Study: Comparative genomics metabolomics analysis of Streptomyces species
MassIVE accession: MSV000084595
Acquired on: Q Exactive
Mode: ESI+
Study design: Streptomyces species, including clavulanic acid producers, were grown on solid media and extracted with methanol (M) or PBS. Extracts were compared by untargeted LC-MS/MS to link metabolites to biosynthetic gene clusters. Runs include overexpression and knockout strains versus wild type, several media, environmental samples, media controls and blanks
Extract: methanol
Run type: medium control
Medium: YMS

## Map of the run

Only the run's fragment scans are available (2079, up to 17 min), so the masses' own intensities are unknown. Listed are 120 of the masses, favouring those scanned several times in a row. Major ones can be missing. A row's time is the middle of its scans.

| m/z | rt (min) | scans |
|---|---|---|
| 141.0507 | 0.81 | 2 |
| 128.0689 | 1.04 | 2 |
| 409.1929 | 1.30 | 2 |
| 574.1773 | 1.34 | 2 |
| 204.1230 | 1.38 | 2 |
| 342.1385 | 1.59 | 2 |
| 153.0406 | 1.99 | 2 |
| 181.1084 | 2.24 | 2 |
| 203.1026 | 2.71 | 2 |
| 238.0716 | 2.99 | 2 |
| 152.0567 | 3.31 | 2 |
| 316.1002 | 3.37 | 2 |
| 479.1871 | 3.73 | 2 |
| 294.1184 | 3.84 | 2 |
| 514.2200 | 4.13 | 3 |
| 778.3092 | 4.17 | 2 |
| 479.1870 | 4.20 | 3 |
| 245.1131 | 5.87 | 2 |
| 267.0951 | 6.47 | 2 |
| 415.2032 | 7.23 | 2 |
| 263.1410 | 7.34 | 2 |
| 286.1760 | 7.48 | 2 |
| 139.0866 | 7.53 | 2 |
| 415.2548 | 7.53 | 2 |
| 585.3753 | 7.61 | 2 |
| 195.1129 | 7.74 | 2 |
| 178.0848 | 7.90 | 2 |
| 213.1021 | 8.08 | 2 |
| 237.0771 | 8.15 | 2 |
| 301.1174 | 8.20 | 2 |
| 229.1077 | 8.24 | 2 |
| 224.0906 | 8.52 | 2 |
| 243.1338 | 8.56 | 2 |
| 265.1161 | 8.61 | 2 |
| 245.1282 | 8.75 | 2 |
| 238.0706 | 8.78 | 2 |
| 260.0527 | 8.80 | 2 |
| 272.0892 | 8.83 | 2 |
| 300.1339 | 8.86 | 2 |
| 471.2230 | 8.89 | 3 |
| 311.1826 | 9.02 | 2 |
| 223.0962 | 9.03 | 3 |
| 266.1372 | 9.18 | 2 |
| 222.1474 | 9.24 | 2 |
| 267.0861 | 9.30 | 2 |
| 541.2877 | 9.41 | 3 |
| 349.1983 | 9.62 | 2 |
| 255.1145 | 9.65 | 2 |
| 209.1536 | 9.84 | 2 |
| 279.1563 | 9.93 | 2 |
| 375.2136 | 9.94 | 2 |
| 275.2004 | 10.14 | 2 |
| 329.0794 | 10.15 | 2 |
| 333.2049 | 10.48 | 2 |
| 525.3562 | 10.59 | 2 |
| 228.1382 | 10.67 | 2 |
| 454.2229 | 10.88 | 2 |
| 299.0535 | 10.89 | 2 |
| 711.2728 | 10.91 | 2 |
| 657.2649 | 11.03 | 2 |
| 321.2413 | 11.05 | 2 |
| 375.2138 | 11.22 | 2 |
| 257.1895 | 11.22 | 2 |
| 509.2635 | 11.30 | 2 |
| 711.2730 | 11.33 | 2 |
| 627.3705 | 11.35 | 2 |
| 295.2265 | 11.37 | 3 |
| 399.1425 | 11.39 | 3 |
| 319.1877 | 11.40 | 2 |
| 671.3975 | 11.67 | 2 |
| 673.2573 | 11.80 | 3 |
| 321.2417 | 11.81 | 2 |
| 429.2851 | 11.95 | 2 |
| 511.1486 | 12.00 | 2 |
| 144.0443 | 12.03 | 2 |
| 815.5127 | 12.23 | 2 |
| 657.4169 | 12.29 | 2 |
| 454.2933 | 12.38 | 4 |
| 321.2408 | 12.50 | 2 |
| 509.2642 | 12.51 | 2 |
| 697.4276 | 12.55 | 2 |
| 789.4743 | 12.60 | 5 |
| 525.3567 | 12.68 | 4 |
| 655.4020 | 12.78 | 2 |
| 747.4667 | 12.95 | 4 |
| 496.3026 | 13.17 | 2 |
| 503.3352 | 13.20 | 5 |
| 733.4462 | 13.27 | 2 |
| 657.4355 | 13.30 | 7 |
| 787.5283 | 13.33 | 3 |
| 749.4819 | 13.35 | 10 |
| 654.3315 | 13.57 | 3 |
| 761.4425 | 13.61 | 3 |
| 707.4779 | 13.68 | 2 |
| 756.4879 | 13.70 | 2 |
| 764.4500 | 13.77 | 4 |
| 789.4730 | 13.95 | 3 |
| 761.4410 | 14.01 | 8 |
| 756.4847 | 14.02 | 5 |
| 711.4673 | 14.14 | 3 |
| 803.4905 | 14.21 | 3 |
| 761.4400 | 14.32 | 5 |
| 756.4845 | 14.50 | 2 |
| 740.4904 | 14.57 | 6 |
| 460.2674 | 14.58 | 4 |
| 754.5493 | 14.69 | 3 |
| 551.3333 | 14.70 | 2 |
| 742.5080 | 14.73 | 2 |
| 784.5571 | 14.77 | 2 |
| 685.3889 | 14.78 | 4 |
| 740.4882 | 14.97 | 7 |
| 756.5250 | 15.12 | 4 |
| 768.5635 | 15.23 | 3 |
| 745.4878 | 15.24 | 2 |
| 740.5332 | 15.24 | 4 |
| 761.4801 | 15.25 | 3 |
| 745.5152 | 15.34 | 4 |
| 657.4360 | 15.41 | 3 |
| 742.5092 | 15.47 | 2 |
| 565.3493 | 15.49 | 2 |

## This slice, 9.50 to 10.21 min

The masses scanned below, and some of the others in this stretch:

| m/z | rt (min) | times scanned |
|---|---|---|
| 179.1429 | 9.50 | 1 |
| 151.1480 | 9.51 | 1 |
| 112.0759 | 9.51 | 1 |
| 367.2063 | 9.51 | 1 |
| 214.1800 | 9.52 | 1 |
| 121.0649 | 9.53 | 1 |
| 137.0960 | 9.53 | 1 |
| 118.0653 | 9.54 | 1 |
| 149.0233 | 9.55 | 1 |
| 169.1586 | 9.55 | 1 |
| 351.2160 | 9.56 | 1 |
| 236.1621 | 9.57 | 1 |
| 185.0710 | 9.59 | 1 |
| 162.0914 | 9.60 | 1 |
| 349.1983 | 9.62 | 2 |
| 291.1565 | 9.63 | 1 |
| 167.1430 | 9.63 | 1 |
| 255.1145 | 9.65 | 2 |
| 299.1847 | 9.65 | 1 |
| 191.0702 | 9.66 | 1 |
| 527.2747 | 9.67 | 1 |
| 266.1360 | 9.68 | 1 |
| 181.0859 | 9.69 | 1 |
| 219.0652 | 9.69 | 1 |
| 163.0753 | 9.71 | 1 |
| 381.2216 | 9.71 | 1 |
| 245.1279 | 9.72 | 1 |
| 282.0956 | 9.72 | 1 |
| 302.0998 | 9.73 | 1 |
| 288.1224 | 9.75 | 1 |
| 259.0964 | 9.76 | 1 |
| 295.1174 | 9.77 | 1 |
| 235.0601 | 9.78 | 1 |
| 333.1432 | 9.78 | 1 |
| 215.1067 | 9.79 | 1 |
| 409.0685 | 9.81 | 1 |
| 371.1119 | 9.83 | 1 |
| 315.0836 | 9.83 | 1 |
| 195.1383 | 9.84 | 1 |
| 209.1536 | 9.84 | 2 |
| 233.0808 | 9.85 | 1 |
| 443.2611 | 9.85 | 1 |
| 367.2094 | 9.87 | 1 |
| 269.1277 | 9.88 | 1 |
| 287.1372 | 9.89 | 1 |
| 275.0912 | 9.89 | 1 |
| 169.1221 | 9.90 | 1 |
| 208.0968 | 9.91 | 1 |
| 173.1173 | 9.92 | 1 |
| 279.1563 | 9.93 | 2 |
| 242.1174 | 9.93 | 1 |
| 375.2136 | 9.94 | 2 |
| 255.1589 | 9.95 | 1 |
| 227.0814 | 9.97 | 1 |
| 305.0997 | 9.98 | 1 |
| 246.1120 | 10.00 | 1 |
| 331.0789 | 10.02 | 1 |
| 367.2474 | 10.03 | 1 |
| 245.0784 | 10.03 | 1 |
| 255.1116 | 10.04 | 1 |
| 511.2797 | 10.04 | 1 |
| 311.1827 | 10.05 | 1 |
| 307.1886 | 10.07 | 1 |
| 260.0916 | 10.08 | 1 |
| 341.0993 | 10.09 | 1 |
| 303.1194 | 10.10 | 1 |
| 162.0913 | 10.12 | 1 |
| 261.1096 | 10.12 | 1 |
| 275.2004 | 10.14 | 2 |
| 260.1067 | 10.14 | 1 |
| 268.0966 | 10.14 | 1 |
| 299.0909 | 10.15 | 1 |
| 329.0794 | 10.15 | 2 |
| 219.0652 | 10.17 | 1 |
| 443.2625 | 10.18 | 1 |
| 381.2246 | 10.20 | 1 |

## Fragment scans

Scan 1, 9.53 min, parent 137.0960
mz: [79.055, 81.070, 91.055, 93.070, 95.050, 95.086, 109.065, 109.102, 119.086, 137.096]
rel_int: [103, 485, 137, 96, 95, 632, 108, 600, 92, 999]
Composition C9H13O+; not identified further. Confidence 1.00.
Peaks: m/z 137.096 precursor | m/z 119.086 C9H11+ loss of H2O | m/z 109.102 C8H13+ loss of CO | m/z 109.065 C7H9O+ loss of C2H4 | m/z 95.086 C7H11+ loss of C2H2O | m/z 95.050 C6H7O+ loss of C3H6 | m/z 93.070 C7H9+ loss of C2H4O | m/z 91.055 C7H7+ loss of C2H6O | m/z 81.070 C6H9+ loss of C3H4O | m/z 79.055 C6H7+ loss of C3H6O

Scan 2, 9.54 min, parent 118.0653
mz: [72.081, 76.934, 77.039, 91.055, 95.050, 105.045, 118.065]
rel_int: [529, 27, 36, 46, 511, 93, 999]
Tentative composition C8H8N+. This scan alone may not settle the call.

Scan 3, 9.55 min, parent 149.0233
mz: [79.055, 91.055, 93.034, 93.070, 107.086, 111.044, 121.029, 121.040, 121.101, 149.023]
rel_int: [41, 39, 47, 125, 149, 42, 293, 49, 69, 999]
Composition C8H5O3+; not identified further.

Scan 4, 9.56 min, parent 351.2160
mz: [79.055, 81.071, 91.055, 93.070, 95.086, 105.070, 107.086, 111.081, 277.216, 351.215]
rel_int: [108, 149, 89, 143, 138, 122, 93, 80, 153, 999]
Precursor loses C2H2O3 to 277.216. Low-mass fragments fit 111.081 C7H11O+, 107.086 C8H11+, 105.070 C8H9+, 95.086 C7H11+, 93.070 C7H9+, 91.055 C7H7+.

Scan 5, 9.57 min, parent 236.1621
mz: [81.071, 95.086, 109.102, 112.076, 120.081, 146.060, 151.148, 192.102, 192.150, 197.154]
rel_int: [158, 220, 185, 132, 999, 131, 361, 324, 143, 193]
Likely formula C12H23NO2 ([M+Na]+, ion C12H23NNaO2+). Another ion of the same compound would help confirm this. Confidence 0.85.
Peaks: m/z 197.154 C12H21O2+ loss of H2NNa | m/z 151.148 C11H19+ loss of CH4NNaO2 | m/z 120.081 C8H10N+ | m/z 112.076 C6H10NO+ | m/z 109.102 C8H13+ | m/z 95.086 C7H11+ | m/z 81.071 C6H9+

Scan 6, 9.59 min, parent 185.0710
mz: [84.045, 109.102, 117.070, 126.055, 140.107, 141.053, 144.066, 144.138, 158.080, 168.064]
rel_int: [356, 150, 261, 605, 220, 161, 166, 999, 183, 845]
Low-mass fragments fit 117.070 C9H9+, 109.102 C8H13+, 84.045 C4H6NO+.

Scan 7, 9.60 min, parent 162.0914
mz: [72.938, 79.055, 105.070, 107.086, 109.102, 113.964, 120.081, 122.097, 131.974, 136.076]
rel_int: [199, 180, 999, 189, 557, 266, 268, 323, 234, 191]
Tentative composition C10H12NO+. Confidence 0.78.
Peaks: m/z 136.076 C8H10NO+ loss of C2H2 | m/z 120.081 C8H10N+ loss of C2H2O | m/z 107.086 C8H11+ loss of C2HNO | m/z 105.070 C8H9+ loss of C2H3NO | m/z 79.055 C6H7+ loss of C4H5NO

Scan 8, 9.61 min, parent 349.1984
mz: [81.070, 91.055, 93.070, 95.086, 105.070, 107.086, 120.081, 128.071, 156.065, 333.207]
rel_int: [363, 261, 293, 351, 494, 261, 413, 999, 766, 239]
Low-mass fragments fit 156.065 C7H10NO3+, 128.071 C6H10NO2+, 120.081 C8H10N+, 107.086 C8H11+, 105.070 C8H9+, 95.086 C7H11+, 93.070 C7H9+, 91.055 C7H7+, 81.070 C6H9+.

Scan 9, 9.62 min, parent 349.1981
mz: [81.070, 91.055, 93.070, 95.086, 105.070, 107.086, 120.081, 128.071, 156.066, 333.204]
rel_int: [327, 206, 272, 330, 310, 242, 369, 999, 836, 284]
Low-mass fragments fit 156.066 C7H10NO3+, 128.071 C6H10NO2+, 120.081 C8H10N+, 107.086 C8H11+, 105.070 C8H9+, 95.086 C7H11+, 93.070 C7H9+, 91.055 C7H7+, 81.070 C6H9+.

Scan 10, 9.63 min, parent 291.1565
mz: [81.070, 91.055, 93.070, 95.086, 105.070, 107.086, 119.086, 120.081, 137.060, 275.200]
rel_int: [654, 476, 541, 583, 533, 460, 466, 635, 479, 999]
Low-mass fragments fit 120.081 C8H10N+, 119.086 C9H11+, 107.086 C8H11+, 105.070 C8H9+, 95.086 C7H11+, 93.070 C7H9+, 91.055 C7H7+, 81.070 C6H9+.

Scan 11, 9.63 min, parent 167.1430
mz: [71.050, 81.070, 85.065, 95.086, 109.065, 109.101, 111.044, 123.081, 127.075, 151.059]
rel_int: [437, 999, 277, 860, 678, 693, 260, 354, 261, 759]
Low-mass fragments fit 123.081 C8H11O+, 109.101 C8H13+, 109.065 C7H9O+, 95.086 C7H11+, 85.065 C5H9O+, 81.070 C6H9+.

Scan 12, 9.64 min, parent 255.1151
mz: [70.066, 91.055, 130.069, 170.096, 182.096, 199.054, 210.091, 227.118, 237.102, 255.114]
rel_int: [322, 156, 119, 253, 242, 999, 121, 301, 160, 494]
Tentative composition C12H19N2O2S+. This scan alone may not settle the call. Confidence 0.74.
Peaks: m/z 255.114 precursor | m/z 199.054 C8H11N2O2S+ loss of C4H8 | m/z 170.096 C12H12N+ | m/z 130.069 C6H12NS+ | m/z 91.055 C7H7+ | m/z 70.066 C4H8N+

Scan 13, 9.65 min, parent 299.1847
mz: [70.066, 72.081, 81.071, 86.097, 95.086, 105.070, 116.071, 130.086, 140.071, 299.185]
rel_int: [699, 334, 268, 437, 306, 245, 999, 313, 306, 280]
Low-mass fragments fit 105.070 C8H9+, 95.086 C7H11+, 86.097 C5H12N+.

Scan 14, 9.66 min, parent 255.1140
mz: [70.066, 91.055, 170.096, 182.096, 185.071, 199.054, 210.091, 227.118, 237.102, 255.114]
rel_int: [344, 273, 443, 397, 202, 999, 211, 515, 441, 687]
Tentative composition C15H15N2O2+. Confidence 0.77.
Peaks: m/z 255.114 precursor | m/z 237.102 C15H13N2O+ loss of H2O | m/z 227.118 C14H15N2O+ loss of CO | m/z 210.091 C14H12NO+ loss of CH3NO | m/z 185.071 C11H9N2O+ loss of C4H6O | m/z 182.096 C13H12N+ loss of C2H3NO2 | m/z 170.096 C12H12N+ loss of C3H3NO2 | m/z 91.055 C7H7+ | m/z 70.066 C4H8N+

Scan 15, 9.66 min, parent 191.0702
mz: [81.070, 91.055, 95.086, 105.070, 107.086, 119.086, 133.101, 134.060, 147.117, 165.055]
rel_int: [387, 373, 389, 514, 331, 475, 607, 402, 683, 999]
Composition C11H11O3+; not identified further. May be an in-source fragment.

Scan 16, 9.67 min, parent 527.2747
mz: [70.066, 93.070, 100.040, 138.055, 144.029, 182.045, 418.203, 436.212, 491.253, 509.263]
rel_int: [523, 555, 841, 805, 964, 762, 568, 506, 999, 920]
Precursor loses 2 H2O to 491.253, C3H9NO2 to 436.212. Low-mass fragments fit 144.029 C5H6NO4+, 138.055 C7H8NO2+, 100.040 C4H6NO2+, 93.070 C7H9+.

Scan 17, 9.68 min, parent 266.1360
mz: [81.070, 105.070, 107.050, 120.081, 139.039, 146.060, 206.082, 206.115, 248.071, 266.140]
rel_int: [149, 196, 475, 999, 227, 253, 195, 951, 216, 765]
Precursor loses C2H4O2 to 206.115. Low-mass fragments fit 81.070 C6H9+. Candidate ion formulas, none certain: C12H21NNaO4+ 0.19.

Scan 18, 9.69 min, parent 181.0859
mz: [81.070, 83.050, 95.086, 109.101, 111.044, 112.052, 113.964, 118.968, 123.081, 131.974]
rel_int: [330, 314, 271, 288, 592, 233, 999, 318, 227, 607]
Tentative composition C10H13O3+. Confidence 0.78.
Peaks: m/z 123.081 C8H11O+ loss of C2H2O2 | m/z 111.044 C6H7O2+ loss of C4H6O | m/z 109.101 C8H13+ loss of C2O3 | m/z 95.086 C7H11+ loss of C3H2O3 | m/z 83.050 C5H7O+ loss of C5H6O2 | m/z 81.070 C6H9+

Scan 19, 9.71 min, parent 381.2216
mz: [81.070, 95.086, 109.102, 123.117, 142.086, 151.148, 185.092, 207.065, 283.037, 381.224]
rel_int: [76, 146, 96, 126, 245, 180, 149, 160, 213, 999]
Low-mass fragments fit 151.148 C11H19+, 142.086 C7H12NO2+, 123.117 C9H15+, 109.102 C8H13+, 95.086 C7H11+, 81.070 C6H9+.

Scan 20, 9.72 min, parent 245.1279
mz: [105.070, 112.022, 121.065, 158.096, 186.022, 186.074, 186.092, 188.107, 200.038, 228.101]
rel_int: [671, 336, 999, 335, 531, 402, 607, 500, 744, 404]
Likely formula C14H16N2O2 ([M+H]+, ion C14H17N2O2+). This scan alone may not settle the call. Confidence 0.83.
Peaks: m/z 188.107 C12H14NO+ loss of C2H3NO | m/z 186.092 C12H12NO+ loss of C2H5NO | m/z 158.096 C11H12N+ loss of C3H5NO2 | m/z 121.065 C8H9O+ | m/z 105.070 C8H9+

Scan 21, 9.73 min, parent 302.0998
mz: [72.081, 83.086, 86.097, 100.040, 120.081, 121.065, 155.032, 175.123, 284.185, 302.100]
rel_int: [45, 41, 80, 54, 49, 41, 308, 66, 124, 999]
Likely formula C14H17NO5 ([M+Na]+, ion C14H17NNaO5+). Confidence 0.99.
Peaks: m/z 302.100 precursor | m/z 155.032 C5H8NaO4+ | m/z 121.065 C8H9O+ | m/z 120.081 C8H10N+ | m/z 100.040 C4H6NO2+ | m/z 86.097 C5H12N+ | m/z 83.086 C6H11+ | m/z 72.081 C4H10N+

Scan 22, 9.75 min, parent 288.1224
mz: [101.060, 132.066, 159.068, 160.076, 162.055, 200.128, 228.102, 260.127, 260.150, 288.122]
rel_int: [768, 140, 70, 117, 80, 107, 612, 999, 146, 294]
Composition C16H18NO4+; not identified further. Confidence 0.99.
Peaks: m/z 288.122 precursor | m/z 228.102 C14H14NO2+ loss of C2H4O2 | m/z 162.055 C9H8NO2+ | m/z 160.076 C10H10NO+ | m/z 132.066 C5H10NO3+ | m/z 101.060 C5H9O2+

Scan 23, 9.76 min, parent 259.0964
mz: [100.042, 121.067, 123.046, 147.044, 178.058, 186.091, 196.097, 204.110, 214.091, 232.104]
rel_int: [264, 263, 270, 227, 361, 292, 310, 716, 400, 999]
Composition C15H15O4+; not identified further. This scan alone may not settle the call. Some main peaks are unassigned, so the spectrum may be mixed.

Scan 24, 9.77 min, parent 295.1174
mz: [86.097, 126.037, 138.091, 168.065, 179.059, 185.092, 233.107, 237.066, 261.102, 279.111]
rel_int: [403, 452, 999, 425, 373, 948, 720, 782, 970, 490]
Probably not a sample metabolite as such: calcium adduct ion, CaC10H22N3O3Na+. Confidence 0.52.

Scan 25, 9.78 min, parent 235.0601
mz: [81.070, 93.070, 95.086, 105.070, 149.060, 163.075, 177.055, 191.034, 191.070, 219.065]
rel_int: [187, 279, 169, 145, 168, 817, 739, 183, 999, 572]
Precursor loses CO2 to 191.070, C3H2O3 to 149.060. Candidate ion formulas, none certain: C12H11O5+ 0.82; C10H13F2O2S+ 0.18. The first would be C12H10O5 as [M+H]+. If C12H11O5+: peaks explained: 191.070 C11H11O3+, 191.034 C10H7O4+, 177.055 C10H9O3+, 163.075 C10H11O2+, 149.060 C9H9O2+, 105.070 C8H9+.

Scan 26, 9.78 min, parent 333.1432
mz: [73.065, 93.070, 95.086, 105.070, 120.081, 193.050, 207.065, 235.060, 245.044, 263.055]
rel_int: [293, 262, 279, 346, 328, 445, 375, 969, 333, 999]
Low-mass fragments fit 120.081 C8H10N+, 105.070 C8H9+, 95.086 C7H11+, 93.070 C7H9+.

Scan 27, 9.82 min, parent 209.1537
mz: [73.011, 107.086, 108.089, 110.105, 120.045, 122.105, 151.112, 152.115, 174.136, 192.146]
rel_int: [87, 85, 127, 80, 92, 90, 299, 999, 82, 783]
Likely formula C13H20O2 ([M+H]+, ion C13H21O2+). Some main peaks are unassigned, so the spectrum may be mixed.

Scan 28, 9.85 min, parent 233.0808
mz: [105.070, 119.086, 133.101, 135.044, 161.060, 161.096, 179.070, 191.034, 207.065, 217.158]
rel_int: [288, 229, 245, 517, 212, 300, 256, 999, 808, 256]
Composition C13H13O4+; not identified further. Confidence 1.00.
Peaks: m/z 207.065 C11H11O4+ loss of C2H2 | m/z 191.034 C10H7O4+ loss of C3H6 | m/z 179.070 C10H11O3+ loss of C3H2O | m/z 161.096 C11H13O+ loss of C2O3 | m/z 161.060 C10H9O2+ loss of C3H4O2 | m/z 135.044 C8H7O2+ loss of C5H6O2 | m/z 133.101 C10H13+ loss of C3O4 | m/z 119.086 C9H11+ | m/z 105.070 C8H9+
Possible structures for C13H14O5 [M+H-H2O]+ (probability): Citrinin, CC1=C2C(=COC(C)C2C)C(=O)C(C(=O)O)=C1O 0.17 | something else 0.83

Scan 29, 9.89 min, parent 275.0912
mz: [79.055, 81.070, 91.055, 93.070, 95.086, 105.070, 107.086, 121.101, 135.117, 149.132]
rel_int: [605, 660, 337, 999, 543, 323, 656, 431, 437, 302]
Tentative composition C15H15O5+. Confidence 0.85.
Peaks: m/z 107.086 C8H11+ | m/z 105.070 C8H9+ | m/z 95.086 C7H11+ | m/z 93.070 C7H9+ | m/z 91.055 C7H7+ | m/z 81.070 C6H9+ | m/z 79.055 C6H7+

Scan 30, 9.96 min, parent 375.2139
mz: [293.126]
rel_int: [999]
Tentative composition C20H32NaO5+. This scan alone may not settle the call. Some main peaks are unassigned, so the spectrum may be mixed.

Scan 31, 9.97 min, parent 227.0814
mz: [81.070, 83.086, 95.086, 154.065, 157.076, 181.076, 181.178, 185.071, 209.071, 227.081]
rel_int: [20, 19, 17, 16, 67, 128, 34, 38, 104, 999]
Likely formula C13H10N2O2 ([M+H]+, ion C13H11N2O2+). Confidence 0.93.
Peaks: m/z 227.081 precursor | m/z 209.071 C13H9N2O+ loss of H2O | m/z 185.071 C11H9N2O+ loss of C2H2O | m/z 181.076 C12H9N2+ loss of CH2O2 | m/z 157.076 C10H9N2+ loss of C3H2O2 | m/z 154.065 C11H8N+ loss of C2H3NO2
Possible structures for C13H10N2O2 [M+H]+ (probability): Sphecoline G, CC(=O)c1nc(O)cc2c1[nH]c1ccccc12 0.07 | 9-aminoacridine-1,3-diol, Nc1c2ccccc2nc2cc(O)cc(O)c12 0.05 | something else 0.88

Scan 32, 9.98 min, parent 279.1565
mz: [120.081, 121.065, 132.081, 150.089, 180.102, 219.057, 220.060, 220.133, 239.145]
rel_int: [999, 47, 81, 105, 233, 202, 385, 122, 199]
Low-mass fragments fit 132.081 C9H10N+, 120.081 C8H10N+.

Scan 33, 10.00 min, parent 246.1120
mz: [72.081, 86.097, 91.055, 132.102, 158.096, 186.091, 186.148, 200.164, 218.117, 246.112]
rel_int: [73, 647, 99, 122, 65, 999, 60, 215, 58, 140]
Tentative composition C14H16NO3+. Confidence 0.76.
Peaks: m/z 246.112 precursor | m/z 218.117 C13H16NO2+ loss of CO | m/z 186.091 C12H12NO+ loss of C2H4O2 | m/z 158.096 C11H12N+ loss of C3H4O3 | m/z 91.055 C7H7+ | m/z 72.081 C4H10N+

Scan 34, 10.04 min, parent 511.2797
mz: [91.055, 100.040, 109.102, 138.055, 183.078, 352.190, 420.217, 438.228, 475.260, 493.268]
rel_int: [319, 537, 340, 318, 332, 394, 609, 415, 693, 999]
Likely formula C29H38N2O6 ([M+H]+, ion C29H39N2O6+). Confidence 0.97.
Peaks: m/z 475.260 C29H35N2O4+ loss of 2 H2O | m/z 438.228 C26H32NO5+ loss of C3H7NO | m/z 420.217 C26H30NO4+ loss of C3H9NO2 | m/z 352.190 C22H26NO3+ | m/z 138.055 C7H8NO2+ | m/z 109.102 C8H13+ | m/z 100.040 C4H6NO2+ | m/z 91.055 C7H7+

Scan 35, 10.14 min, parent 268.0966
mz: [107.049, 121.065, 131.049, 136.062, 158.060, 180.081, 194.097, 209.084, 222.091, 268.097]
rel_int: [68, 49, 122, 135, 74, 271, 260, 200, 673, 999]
Likely formula C16H13NO3 ([M+H]+, ion C16H14NO3+). Confidence 0.82.
Peaks: m/z 268.097 precursor | m/z 222.091 C15H12NO+ loss of CH2O2 | m/z 209.084 C14H11NO+• | m/z 194.097 C14H12N+ loss of C2H2O3 | m/z 180.081 C13H10N+ loss of C3H4O3 | m/z 158.060 C10H8NO+ | m/z 131.049 C9H7O+ | m/z 121.065 C8H9O+ | m/z 107.049 C7H7O+

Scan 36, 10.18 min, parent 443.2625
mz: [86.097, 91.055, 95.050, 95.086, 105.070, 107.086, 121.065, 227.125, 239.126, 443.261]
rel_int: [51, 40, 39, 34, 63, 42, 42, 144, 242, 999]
Low-mass fragments fit 121.065 C8H9O+, 107.086 C8H11+, 105.070 C8H9+, 95.086 C7H11+, 95.050 C6H7O+, 91.055 C7H7+, 86.097 C5H12N+.

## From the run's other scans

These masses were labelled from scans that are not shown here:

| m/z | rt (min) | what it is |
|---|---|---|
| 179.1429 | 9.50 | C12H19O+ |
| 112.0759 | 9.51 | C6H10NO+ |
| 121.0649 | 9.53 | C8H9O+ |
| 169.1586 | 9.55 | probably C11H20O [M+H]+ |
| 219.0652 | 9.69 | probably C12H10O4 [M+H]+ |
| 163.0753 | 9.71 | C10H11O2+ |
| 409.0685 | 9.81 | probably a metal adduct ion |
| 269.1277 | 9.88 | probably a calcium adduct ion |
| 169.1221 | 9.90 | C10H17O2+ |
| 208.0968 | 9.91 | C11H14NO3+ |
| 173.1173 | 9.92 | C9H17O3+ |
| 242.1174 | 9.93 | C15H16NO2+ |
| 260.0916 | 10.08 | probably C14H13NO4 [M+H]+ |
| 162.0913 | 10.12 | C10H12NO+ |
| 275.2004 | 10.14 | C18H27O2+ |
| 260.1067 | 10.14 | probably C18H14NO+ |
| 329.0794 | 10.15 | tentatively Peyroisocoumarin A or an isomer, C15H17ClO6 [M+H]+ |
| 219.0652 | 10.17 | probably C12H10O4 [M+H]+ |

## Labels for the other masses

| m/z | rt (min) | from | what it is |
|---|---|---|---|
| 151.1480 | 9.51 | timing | probably [M+H-H2O]+ of the molecule that gives 169.1586 (C11H20O) |
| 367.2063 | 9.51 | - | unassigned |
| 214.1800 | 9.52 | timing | probably [M+H]+ of the molecule that gives 236.1621 (C12H23NO2) |
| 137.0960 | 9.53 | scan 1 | C9H13O+ |
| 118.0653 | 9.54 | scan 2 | tentatively C8H8N+ |
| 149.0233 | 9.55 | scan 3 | probably C8H5O3+ |
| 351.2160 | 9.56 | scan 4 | unassigned |
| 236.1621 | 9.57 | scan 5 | probably C12H23NO2 [M+Na]+ |
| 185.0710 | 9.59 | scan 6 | unassigned |
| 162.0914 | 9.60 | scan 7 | tentatively C10H12NO+ |
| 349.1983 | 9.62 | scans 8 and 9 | unassigned |
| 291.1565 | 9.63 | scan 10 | unassigned |
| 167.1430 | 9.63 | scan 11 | unassigned |
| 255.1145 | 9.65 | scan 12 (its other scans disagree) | tentatively C12H19N2O2S+ |
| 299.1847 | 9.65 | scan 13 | unassigned |
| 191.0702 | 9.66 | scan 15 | probably C11H11O3+ |
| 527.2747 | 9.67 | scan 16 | unassigned |
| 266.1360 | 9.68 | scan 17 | unassigned |
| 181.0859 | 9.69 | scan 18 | tentatively C10H13O3+ |
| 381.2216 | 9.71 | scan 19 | unassigned |
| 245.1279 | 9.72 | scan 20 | probably C14H16N2O2 [M+H]+ |
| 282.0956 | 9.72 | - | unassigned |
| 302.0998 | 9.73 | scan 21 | probably C14H17NO5 [M+Na]+ |
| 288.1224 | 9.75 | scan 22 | C16H18NO4+ |
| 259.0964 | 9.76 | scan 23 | probably C15H15O4+ (the spectrum may be mixed) |
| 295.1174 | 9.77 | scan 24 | probably a calcium adduct ion |
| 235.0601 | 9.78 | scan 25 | unassigned |
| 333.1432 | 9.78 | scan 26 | unassigned |
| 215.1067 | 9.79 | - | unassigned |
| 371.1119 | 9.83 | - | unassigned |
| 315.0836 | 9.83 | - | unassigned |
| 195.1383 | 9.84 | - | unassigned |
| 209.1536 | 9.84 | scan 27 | probably C13H20O2 [M+H]+ (the spectrum may be mixed) |
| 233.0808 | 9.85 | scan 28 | C13H13O4+ |
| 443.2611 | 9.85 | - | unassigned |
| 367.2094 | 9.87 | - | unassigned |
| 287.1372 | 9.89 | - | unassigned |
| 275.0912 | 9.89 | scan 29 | tentatively C15H15O5+ |
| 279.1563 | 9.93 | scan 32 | unassigned |
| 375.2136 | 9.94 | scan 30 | tentatively C20H32NaO5+ (the spectrum may be mixed) |
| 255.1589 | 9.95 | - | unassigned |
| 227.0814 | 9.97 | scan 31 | probably C13H10N2O2 [M+H]+ |
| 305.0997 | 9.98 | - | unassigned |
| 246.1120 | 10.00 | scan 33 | tentatively C14H16NO3+ |
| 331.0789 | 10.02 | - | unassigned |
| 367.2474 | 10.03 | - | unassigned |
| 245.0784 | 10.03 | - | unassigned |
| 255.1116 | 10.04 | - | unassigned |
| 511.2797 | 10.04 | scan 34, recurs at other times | probably C29H38N2O6 [M+H]+ (perhaps background, or a peak's tail) |
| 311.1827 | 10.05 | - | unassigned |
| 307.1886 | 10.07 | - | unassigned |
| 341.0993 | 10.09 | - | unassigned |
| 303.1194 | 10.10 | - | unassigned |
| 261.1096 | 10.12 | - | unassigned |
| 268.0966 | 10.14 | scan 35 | probably C16H13NO3 [M+H]+ |
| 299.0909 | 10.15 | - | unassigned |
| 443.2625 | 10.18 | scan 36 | unassigned |
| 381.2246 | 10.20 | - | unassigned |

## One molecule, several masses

- At 9.55 min, 2 masses probably come from one molecule, C11H20O: 169.1586 [M+H]+ and 151.1480 [M+H-H2O]+.
- At 9.57 min, 2 masses probably come from one molecule, C12H23NO2: 236.1621 [M+Na]+ and 214.1800 [M+H]+.